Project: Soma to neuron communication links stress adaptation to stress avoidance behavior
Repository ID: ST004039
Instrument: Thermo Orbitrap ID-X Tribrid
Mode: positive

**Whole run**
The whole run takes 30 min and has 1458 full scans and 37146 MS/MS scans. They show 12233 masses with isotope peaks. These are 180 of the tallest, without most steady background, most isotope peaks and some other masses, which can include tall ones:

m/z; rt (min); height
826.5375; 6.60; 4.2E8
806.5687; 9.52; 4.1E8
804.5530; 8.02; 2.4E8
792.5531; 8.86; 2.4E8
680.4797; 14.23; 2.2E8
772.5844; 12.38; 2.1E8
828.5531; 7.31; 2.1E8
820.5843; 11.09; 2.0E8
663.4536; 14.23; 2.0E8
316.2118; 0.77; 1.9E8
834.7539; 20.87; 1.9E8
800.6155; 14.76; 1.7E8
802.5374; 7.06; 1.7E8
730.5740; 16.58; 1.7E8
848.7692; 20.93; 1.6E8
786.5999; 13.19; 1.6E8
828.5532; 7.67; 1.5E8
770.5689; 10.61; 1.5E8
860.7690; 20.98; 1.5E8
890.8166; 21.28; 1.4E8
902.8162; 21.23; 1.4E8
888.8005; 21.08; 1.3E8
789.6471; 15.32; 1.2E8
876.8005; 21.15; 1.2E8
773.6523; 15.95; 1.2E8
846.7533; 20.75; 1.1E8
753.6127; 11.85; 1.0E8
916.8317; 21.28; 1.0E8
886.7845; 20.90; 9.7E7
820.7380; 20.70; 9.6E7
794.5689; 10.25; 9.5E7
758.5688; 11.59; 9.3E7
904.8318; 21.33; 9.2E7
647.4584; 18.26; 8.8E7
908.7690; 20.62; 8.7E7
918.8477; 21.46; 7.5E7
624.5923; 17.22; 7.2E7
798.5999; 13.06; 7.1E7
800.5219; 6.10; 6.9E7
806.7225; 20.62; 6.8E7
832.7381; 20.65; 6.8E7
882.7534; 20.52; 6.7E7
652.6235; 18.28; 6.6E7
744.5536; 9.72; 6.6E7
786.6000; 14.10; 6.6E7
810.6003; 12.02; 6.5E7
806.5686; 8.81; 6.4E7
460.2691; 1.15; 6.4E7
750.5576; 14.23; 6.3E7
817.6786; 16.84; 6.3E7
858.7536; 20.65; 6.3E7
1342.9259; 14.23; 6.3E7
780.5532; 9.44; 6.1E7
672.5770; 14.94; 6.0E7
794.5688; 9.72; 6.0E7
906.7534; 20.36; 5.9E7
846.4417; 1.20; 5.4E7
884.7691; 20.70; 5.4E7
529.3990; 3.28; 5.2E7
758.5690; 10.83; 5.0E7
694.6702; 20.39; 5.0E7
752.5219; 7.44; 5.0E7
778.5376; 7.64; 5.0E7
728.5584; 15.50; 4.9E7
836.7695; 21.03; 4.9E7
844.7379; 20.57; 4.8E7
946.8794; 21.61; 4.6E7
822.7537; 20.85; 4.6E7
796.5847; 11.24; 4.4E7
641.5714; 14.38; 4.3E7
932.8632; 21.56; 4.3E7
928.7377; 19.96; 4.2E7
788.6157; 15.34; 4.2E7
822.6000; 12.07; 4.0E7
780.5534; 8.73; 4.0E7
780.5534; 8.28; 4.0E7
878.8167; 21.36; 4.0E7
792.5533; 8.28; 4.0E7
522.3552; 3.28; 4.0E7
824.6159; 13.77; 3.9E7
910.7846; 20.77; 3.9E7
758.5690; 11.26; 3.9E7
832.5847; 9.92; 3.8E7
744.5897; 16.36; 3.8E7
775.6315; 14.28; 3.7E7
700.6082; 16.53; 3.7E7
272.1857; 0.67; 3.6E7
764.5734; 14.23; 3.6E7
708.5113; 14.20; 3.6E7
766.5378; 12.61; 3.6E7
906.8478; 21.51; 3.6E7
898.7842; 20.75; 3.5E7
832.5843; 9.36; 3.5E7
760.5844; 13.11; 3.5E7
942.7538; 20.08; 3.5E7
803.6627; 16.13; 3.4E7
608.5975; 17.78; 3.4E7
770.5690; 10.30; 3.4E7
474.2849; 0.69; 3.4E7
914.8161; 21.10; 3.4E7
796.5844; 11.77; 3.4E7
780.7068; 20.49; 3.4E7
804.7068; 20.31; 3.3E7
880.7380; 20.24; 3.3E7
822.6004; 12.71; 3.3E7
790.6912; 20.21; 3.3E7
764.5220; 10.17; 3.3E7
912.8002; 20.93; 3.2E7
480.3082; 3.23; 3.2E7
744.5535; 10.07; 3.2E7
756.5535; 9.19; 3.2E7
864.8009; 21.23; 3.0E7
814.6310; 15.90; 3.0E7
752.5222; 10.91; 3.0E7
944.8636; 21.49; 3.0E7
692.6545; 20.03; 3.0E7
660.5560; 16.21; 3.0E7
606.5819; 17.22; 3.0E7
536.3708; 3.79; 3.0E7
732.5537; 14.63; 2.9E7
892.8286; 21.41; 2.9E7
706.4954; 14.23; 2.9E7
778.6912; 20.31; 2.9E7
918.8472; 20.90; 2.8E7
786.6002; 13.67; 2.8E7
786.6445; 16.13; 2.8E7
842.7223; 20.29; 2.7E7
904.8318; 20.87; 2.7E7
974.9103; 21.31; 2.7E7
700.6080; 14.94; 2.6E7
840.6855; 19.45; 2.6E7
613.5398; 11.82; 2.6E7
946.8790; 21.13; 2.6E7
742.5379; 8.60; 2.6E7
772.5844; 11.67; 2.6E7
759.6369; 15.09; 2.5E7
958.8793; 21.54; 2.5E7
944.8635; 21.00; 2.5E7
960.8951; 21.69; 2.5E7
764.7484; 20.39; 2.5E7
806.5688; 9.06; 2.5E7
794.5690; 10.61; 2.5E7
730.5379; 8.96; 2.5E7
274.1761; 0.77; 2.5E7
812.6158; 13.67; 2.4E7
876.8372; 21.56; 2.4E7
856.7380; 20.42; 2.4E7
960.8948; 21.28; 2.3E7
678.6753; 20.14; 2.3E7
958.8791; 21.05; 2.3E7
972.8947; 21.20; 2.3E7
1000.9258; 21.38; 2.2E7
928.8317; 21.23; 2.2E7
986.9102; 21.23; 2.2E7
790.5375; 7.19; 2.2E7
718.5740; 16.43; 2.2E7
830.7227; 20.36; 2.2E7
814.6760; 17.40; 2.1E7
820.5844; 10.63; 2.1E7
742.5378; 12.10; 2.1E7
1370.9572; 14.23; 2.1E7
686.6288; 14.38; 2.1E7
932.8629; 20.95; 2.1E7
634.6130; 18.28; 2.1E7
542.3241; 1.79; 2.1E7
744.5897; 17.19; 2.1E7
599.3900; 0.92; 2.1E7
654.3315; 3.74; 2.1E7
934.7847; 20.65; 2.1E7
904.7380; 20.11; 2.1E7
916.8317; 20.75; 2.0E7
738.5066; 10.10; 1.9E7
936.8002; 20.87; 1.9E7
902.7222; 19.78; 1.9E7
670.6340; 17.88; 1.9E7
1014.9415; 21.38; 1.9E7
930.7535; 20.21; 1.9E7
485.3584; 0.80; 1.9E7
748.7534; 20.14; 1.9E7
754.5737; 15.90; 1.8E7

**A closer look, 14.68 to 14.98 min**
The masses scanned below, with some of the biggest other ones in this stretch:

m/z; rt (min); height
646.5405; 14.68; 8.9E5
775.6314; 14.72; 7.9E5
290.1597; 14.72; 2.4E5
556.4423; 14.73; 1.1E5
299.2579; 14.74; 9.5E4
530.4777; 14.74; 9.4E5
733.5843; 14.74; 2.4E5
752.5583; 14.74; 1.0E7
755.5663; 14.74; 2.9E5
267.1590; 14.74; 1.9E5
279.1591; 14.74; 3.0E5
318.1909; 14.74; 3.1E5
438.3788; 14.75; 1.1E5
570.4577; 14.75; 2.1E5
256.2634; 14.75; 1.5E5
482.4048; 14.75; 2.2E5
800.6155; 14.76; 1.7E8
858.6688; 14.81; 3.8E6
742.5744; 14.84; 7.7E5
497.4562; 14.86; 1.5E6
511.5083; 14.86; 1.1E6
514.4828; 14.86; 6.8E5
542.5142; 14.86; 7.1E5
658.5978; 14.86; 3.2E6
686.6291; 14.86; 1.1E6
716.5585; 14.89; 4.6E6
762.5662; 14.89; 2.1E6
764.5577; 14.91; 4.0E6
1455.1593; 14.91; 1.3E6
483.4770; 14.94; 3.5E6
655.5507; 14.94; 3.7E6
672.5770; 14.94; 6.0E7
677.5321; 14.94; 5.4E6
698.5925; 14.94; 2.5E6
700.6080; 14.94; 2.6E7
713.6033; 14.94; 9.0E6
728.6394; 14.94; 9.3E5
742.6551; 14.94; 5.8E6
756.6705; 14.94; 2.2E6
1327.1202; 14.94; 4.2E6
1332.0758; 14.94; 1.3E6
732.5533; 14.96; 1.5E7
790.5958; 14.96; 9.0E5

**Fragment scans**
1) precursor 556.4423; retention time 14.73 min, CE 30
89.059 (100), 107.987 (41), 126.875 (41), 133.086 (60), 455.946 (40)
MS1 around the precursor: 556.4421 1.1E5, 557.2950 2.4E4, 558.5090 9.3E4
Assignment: Best ion formula, uncertain: C28H62NO9+.
Peaks: 89.059 C4H9O2+; 133.086 C6H13O3+
Chance of each structure for C28H58O9 [M+NH4]+: Octaethylene glycol monododecyl ether, CCCCCCCCCCCCOCCOCCOCCOCCOCCOCCOCCOCCO: 0.30; CCCCCCCOCCOCCOCCOCCOCCOCCOCCOCCOCCCCC: 0.06; CCCCCCOCCOCCOCCOCCOCCOCCOCCOCCOCCCCCC: 0.06; none of these: 0.58

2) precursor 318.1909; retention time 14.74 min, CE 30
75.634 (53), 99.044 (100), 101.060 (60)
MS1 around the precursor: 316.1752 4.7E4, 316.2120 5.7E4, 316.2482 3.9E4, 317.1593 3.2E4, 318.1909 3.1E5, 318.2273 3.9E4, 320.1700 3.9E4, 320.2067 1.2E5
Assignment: Best ion formula, uncertain: C15H28NO6+. A better scan would help confirm this.
Peaks: 99.044 C5H7O2+; 101.060 C5H9O2+

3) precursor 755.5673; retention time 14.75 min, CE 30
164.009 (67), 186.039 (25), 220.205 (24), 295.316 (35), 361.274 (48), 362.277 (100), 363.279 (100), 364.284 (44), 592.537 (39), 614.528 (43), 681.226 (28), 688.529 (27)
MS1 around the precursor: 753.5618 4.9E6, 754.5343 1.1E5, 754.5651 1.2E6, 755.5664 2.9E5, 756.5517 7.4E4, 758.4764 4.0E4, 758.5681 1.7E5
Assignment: Best ion formula, uncertain: C40H81N2NaO7P+. Another ion of the same compound would help confirm this.
Peaks: 164.009 C2H8NNaO4P+; 220.205 C15H26N+

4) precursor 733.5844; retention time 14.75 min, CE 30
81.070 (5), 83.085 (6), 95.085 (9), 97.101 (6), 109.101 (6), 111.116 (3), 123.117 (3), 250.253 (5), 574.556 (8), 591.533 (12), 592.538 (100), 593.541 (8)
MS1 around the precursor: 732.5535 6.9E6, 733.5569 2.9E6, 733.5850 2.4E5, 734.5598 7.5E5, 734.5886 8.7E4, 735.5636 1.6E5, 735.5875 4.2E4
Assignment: Best ion formula, uncertain: C40H82N2O7P+. The spectrum may be mixed.

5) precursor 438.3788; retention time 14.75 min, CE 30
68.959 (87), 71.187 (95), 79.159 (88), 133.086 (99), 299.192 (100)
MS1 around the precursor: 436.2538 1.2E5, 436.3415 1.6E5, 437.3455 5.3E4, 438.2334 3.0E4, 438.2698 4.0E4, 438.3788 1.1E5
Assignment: Best ion formula, uncertain: C23H52NO6+. A better scan would help confirm this. Much of the strong signal is not assigned to this ion.

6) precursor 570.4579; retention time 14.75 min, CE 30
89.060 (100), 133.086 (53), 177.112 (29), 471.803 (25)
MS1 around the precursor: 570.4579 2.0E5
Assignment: Likely formula C29H60O9 ([M+NH4]+, ion C29H64NO9+). Likely class: Organooxygen compounds. A better scan would help confirm this.
Peaks: 89.060 C4H9O2+; 133.086 C6H13O3+; 177.112 C8H17O4+
Chance of each structure for C29H60O9 [M+NH4]+: CCCCCCCCCCCCCOCCOCCOCCOCCOCCOCCOCCOCCO: 0.19; CCCCCCCCCCCC(C)OCCOCCOCCOCCOCCOCCOCCOCCO: 0.08; CCCCCCCCCCOCCOCCOCCOCCOCCOCCOCCOCCOC(C)C: 0.04; CC(C)CCCCCCCCCCOCCOCCOCCOCCOCCOCCOCCOCCO: 0.03; none of these: 0.66

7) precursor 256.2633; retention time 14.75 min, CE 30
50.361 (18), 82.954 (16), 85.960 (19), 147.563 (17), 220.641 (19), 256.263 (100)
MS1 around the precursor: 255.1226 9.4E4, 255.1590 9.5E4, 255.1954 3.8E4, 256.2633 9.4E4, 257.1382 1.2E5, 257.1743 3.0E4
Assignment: Best ion formula, uncertain: C16H34NO+. Another ion of the same compound would help confirm this.

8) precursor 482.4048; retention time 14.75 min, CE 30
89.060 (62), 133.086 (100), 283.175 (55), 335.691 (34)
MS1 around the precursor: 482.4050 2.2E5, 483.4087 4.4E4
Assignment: Likely formula C25H52O7 ([M+NH4]+, ion C25H56NO7+). Likely class: Organooxygen compounds. A better scan would help confirm this.
Peaks: 283.175 C12H27O7+ (C13H29N lost)

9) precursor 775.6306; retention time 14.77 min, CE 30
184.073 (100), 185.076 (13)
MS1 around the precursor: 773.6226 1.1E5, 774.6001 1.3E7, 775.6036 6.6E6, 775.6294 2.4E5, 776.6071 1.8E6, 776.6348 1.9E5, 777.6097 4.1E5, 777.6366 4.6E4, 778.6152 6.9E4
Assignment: Likely the lipid SM 38:1;O3 (C43H88N2O7P, [M]+). The spectrum may be mixed.
Peaks: 184.073 C5H15NO4P+

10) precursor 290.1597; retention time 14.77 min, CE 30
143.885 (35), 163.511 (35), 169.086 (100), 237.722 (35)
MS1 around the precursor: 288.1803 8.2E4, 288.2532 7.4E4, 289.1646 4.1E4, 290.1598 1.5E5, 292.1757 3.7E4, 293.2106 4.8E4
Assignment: Best ion formula, uncertain: C13H24NO6+. A better scan would help confirm this. Much of the strong signal is not assigned to this ion.

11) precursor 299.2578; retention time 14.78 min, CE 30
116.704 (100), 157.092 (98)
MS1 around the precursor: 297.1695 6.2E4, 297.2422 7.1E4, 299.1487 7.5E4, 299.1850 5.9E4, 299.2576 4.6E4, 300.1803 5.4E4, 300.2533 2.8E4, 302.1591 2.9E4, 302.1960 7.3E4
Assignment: Best ion formula, uncertain: C18H35O3+. May be an in-source fragment. Much of the strong signal is not assigned to this ion. The spectrum may be mixed.

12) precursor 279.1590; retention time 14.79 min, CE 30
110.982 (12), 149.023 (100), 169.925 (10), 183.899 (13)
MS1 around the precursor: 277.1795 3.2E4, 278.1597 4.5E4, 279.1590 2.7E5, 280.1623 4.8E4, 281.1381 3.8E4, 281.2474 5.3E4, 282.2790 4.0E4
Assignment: Likely formula C16H22O4 ([M+H]+, ion C16H23O4+). Likely class: Benzene and substituted derivatives.
Peaks: 149.023 C8H5O3+ (C8H18O lost)
Chance of each structure for C16H22O4 [M+H]+: Diisobutyl phthalate, CC(C)COC(=O)c1ccccc1C(=O)OCC(C)C: 0.26; Dibutyl phthalate, CCCCOC(=O)c1ccccc1C(=O)OCCCC: 0.05; Octyl hydrogen phthalate, CCCCCCCCOC(=O)c1ccccc1C(=O)O: 0.04; none of these: 0.65

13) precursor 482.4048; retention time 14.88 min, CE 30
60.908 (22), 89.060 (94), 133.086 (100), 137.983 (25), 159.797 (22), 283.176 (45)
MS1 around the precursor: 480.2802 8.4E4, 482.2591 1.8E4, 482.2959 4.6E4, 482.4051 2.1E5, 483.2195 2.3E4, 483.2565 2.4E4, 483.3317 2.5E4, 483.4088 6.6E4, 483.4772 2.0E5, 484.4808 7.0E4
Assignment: Likely formula C25H52O7 ([M+NH4]+, ion C25H56NO7+). Likely class: Organooxygen compounds. A better scan would help confirm this.
Chance of each structure for C25H52O7 [M+NH4]+: CCCCCCCCCCCCCOCCOCCOCCOCCOCCOCCO: 0.34; none of these: 0.66

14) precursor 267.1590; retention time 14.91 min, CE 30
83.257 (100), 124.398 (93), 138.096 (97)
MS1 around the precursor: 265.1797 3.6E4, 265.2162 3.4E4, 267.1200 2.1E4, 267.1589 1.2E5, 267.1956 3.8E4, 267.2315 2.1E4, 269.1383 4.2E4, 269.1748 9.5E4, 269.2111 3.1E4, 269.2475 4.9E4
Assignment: Best ion formula, uncertain: C15H23O4+. A better scan would help confirm this. Much of the strong signal is not assigned to this ion.

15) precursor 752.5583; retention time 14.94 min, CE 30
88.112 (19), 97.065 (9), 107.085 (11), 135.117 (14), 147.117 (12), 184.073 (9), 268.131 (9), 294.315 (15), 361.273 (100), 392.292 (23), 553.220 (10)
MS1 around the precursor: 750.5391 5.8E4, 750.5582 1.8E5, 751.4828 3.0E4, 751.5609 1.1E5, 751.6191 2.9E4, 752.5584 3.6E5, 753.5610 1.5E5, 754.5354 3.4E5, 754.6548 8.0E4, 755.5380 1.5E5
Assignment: Likely formula C43H78NO7P ([M+H]+, ion C43H79NO7P+). Likely class: Glycerophospholipids. A better scan would help confirm this.
Peaks: 88.112 C5H14N+; 97.065 C6H9O+; 107.085 C8H11+; 135.117 C10H15+; 147.117 C11H15+; 184.073 C5H15NO4P+; 294.315 C20H40N+; 361.273 C23H37O3+; 392.292 C20H43NO4P+

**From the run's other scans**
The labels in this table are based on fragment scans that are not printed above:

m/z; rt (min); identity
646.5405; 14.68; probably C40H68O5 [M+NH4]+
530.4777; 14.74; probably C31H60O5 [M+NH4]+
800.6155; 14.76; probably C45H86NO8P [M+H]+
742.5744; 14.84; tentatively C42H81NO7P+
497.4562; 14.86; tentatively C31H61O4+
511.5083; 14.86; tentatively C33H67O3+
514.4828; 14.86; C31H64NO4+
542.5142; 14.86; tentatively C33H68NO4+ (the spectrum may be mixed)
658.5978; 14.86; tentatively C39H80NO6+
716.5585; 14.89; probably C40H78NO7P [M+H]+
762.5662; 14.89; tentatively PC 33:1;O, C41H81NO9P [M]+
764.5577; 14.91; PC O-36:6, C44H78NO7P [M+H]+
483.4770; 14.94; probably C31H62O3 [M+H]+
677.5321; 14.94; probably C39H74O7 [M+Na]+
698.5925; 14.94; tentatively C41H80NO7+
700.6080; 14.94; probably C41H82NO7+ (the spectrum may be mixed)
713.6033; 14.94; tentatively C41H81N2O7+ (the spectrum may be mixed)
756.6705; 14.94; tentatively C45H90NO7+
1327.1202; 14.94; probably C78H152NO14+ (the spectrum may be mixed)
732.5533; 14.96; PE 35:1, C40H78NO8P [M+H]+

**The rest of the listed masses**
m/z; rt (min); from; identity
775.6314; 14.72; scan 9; likely SM 38:1;O3, C43H88N2O7P [M]+ (the spectrum may be mixed)
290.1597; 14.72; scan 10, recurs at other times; tentatively C13H24NO6+ (the spectrum may be mixed) (perhaps background, or a peak's tail)
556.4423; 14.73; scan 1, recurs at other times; tentatively C28H62NO9+ (perhaps background, or a peak's tail)
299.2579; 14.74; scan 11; tentatively C18H35O3+ (the spectrum may be mixed)
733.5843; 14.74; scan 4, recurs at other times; tentatively C40H82N2O7P+ (the spectrum may be mixed) (perhaps background, or a peak's tail)
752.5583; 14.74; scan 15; probably C43H78NO7P [M+H]+
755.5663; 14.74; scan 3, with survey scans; probably an isotope peak of 752.5583, and not the ion that its scan alone suggests
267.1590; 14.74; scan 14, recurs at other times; tentatively C15H23O4+ (the spectrum may be mixed) (perhaps background, or a peak's tail)
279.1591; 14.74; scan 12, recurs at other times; probably C16H22O4 [M+H]+ (perhaps background, or a peak's tail)
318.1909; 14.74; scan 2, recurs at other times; tentatively C15H28NO6+ (perhaps background, or a peak's tail)
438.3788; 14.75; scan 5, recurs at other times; tentatively C23H52NO6+ (the spectrum may be mixed) (perhaps background, or a peak's tail)
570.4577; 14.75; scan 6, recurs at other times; probably C29H60O9 [M+NH4]+ (perhaps background, or a peak's tail)
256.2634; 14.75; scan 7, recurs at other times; tentatively C16H34NO+ (perhaps background, or a peak's tail)
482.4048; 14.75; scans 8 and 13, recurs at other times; probably C25H52O7 [M+NH4]+ (perhaps background, or a peak's tail)
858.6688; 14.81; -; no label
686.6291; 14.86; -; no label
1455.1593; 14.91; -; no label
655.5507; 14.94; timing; probably [M+H]+ of the molecule that gives 677.5321 (C39H74O7)
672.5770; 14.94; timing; probably [M+NH4]+ of the molecule that gives 677.5321 (C39H74O7)
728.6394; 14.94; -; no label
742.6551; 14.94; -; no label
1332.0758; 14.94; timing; probably [2M+Na]+ of the molecule that gives 677.5321 (C39H74O7)
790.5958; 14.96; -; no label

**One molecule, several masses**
- At 14.94 min, 4 masses probably come from one molecule, C39H74O7: 677.5321 [M+Na]+, 655.5507 [M+H]+, 672.5770 [M+NH4]+ and 1332.0758 [2M+Na]+.